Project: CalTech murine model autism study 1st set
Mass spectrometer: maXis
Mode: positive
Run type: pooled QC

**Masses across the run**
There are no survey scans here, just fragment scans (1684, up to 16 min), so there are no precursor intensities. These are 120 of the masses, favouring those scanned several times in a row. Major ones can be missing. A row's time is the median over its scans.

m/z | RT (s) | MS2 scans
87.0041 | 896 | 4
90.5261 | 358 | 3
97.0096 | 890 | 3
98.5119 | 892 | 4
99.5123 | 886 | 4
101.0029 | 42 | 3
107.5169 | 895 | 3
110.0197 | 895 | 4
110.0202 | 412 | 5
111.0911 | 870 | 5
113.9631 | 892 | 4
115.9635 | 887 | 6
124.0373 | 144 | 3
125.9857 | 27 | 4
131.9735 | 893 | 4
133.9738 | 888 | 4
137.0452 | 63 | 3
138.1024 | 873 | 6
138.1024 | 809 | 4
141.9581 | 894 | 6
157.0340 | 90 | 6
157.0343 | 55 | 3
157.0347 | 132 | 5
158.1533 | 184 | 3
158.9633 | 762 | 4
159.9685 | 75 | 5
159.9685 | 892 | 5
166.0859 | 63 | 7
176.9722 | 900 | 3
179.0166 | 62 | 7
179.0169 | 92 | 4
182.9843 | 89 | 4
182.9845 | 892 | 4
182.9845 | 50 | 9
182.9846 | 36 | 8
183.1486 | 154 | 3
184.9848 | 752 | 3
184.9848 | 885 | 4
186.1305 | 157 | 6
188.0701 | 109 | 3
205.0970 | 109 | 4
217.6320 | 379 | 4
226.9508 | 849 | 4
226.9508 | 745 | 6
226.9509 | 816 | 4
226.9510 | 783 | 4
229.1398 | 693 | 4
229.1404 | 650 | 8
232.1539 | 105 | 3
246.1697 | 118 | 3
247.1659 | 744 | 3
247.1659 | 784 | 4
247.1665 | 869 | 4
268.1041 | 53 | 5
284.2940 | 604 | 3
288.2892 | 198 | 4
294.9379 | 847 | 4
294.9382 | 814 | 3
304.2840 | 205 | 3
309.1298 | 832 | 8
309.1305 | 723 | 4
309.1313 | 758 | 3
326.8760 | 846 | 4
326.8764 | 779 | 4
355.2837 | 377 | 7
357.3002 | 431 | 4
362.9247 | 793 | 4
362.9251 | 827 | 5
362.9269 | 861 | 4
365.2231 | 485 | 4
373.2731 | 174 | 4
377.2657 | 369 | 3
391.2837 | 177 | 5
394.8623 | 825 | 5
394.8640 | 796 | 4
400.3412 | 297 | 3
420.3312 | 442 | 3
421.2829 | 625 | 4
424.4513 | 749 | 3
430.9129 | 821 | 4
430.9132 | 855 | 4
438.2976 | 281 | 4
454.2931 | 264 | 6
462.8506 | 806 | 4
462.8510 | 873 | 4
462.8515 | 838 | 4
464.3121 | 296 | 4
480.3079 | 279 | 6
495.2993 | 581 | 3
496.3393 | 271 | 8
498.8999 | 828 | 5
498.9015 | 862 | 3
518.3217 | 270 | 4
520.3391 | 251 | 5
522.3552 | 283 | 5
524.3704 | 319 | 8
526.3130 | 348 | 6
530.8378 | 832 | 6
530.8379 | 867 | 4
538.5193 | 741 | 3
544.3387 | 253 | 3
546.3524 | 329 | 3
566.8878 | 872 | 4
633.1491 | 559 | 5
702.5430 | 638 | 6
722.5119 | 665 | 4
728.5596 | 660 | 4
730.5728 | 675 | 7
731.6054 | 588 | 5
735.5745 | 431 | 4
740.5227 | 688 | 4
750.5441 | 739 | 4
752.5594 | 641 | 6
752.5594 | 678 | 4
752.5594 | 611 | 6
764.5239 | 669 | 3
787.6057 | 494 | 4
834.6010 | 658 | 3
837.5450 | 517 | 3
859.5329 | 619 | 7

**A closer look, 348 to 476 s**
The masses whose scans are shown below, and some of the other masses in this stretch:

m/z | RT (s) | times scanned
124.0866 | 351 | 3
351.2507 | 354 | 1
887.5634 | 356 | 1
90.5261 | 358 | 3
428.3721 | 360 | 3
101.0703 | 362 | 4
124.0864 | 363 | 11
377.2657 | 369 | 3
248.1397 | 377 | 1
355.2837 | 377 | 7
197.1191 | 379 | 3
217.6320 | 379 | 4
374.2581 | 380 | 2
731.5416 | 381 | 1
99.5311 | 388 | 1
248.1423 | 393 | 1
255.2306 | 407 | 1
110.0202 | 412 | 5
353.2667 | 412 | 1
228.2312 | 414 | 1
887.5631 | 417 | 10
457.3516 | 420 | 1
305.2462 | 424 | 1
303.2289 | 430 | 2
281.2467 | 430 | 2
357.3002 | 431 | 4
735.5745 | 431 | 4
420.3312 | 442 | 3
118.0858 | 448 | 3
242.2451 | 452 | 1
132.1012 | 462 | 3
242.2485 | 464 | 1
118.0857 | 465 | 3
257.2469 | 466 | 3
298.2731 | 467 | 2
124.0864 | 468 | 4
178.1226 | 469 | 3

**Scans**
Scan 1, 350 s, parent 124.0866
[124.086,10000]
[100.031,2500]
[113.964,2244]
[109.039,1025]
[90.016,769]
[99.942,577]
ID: Best ion formula, uncertain: C6H10N3+.

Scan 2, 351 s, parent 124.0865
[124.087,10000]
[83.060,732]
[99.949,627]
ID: Best ion formula, uncertain: C6H10N3+. This scan alone may not settle the call.
Peaks: 83.060: C4H7N2+ (C2H3N lost) | 124.087: precursor

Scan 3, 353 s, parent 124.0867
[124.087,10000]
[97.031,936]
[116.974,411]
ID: Best ion formula, uncertain: C6H10N3+. This scan alone may not settle the call.

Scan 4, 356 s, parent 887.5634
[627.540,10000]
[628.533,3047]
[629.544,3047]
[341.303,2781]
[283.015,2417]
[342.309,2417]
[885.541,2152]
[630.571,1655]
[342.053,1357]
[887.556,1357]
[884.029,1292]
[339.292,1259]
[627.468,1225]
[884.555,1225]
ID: Best ion formula, uncertain: C47H84O13P+.

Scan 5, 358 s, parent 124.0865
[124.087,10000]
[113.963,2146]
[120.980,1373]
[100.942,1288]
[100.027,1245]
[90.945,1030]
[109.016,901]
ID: Ion C6H10N3+, likely [M+H]+ of C6H9N3; structure open.

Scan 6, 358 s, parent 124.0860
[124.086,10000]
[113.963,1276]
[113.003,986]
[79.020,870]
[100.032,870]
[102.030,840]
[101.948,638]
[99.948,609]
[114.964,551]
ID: Best ion formula, uncertain: C6H10N3+. This scan alone may not settle the call.

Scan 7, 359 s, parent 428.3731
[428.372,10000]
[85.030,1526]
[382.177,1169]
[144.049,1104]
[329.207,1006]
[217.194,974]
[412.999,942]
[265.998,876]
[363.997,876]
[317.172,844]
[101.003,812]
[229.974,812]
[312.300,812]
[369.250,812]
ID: Best ion formula, uncertain: C25H50NO4+.

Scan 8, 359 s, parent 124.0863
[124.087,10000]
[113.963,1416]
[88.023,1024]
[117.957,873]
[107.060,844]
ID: Ion C6H10N3+, likely [M+H]+ of C6H9N3; structure open.

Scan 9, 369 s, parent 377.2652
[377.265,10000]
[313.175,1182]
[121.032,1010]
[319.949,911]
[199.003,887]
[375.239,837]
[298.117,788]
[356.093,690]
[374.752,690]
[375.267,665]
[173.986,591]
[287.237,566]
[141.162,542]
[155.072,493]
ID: The ion is C21H38NaO4+. This ion alone may not settle the call.

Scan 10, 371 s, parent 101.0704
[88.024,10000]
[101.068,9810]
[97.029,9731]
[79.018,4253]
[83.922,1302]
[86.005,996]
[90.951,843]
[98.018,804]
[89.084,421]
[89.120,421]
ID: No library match. No formula scored well.

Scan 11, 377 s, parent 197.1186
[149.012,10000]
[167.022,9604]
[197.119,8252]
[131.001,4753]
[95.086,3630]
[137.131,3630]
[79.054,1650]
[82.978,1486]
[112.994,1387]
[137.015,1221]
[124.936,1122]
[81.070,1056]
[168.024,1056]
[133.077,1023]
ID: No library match. No formula scored well. Fragments with one fitting formula: 95.086 C7H11+, 81.070 C6H9+.

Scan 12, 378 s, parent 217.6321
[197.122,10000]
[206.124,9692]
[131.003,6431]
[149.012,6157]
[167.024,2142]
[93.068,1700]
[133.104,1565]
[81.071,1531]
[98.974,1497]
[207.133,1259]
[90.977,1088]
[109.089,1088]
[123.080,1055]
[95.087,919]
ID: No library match. No formula scored well.

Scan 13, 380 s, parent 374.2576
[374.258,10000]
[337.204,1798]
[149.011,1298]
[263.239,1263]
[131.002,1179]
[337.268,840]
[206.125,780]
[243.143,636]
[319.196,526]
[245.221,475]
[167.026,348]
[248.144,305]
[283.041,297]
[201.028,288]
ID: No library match. No formula scored well.

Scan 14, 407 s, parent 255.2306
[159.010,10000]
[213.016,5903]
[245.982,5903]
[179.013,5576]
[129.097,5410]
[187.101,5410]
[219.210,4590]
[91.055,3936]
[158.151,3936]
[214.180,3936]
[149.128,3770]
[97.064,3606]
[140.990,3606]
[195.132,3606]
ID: Best ion formula, uncertain: C16H31O2+. This scan alone may not settle the call. Some main peaks are unassigned, so the spectrum may be mixed.

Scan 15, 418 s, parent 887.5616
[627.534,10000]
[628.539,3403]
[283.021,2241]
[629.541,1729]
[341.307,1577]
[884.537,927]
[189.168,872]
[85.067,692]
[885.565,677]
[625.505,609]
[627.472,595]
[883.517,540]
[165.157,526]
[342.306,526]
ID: Likely the lipid PI 38:4 (C47H83O13P, [M+H]+).
Peaks: 627.472: C36H68O6P+ | 627.534: C41H71O4+

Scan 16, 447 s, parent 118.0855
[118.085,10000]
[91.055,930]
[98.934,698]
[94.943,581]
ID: Best ion formula, uncertain: C5H12NO2+.

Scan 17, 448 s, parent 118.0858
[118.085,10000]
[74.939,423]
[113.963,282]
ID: Best ion formula, uncertain: C5H12NO2+. This scan alone may not settle the call.

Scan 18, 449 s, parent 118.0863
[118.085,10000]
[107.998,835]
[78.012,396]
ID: The ion is C5H12NO2+. This scan alone may not settle the call.

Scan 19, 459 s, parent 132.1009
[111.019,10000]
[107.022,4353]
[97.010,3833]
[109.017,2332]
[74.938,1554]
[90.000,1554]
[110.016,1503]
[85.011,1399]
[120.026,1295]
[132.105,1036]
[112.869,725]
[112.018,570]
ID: The ion is C6H14NO2+. This scan alone may not settle the call. Some main peaks are unassigned, so the spectrum may be mixed.

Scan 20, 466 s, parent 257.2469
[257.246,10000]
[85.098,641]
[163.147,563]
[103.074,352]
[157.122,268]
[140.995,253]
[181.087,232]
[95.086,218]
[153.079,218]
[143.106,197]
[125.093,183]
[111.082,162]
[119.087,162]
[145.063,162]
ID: Ion C16H33O2+, likely [M+H]+ of C16H32O2; structure open.

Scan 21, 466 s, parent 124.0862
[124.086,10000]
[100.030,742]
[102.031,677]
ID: Best ion formula, uncertain: C6H10N3+. This scan alone may not settle the call.

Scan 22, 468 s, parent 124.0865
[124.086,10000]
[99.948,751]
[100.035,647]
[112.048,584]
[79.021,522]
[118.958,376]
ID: Best ion formula, uncertain: C6H10N3+.

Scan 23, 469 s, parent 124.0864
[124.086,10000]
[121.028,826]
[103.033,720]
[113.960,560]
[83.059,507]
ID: Best ion formula, uncertain: C6H10N3+. This scan alone may not settle the call.

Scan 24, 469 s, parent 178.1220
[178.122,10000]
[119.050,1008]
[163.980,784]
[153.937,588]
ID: Best ion formula, uncertain: C11H16NO+.

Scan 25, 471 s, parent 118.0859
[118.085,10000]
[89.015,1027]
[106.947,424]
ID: Best ion formula, uncertain: C5H12NO2+. This scan alone may not settle the call.

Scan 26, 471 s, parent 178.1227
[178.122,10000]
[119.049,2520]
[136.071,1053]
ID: The ion is C11H16NO+. This scan alone may not settle the call.
Peaks: 119.049: C8H7O+ (C3H9N lost) | 178.122: precursor

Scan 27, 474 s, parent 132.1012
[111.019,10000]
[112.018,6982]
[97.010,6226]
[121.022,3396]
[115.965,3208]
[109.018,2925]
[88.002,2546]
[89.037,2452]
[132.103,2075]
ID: Best ion formula, uncertain: C6H14NO2+. Some main peaks are unassigned, so the spectrum may be mixed.

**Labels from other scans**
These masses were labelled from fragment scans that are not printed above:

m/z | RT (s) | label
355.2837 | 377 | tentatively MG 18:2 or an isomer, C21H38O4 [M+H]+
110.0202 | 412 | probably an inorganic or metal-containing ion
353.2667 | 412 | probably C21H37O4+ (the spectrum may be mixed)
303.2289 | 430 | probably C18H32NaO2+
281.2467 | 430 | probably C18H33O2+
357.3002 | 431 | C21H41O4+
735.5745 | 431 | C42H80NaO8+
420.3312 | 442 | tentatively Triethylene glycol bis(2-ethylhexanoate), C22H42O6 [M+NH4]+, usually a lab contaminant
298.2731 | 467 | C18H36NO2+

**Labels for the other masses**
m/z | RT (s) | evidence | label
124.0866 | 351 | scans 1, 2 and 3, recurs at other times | tentatively C6H10N3+ (perhaps background, or a peak's tail)
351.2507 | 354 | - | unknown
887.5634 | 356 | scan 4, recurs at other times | tentatively C47H84O13P+ (perhaps background, or a peak's tail)
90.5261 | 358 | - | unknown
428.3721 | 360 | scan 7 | tentatively C25H50NO4+
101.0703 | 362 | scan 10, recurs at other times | unknown (perhaps background, or a peak's tail)
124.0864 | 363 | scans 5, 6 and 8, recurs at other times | probably C6H9N3 [M+H]+ (perhaps background, or a peak's tail)
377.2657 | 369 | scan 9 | probably C21H38NaO4+
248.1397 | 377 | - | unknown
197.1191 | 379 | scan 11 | unknown
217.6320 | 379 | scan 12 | unknown
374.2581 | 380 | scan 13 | unknown
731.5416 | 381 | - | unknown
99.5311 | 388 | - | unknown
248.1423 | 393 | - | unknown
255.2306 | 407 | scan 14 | tentatively C16H31O2+ (the spectrum may be mixed)
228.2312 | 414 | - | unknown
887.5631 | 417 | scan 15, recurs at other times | likely PI 38:4, C47H83O13P [M+H]+ (perhaps background, or a peak's tail)
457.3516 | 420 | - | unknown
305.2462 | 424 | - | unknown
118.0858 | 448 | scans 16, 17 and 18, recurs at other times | tentatively C5H12NO2+ (perhaps background, or a peak's tail)
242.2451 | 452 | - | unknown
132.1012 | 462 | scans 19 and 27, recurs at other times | probably C6H14NO2+ (the spectrum may be mixed) (perhaps background, or a peak's tail)
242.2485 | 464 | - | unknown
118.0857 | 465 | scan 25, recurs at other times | tentatively C5H12NO2+ (perhaps background, or a peak's tail)
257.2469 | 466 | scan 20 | probably C16H32O2 [M+H]+
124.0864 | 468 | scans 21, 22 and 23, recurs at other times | tentatively C6H10N3+ (perhaps background, or a peak's tail)
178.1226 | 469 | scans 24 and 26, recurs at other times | tentatively C11H16NO+ (perhaps background, or a peak's tail)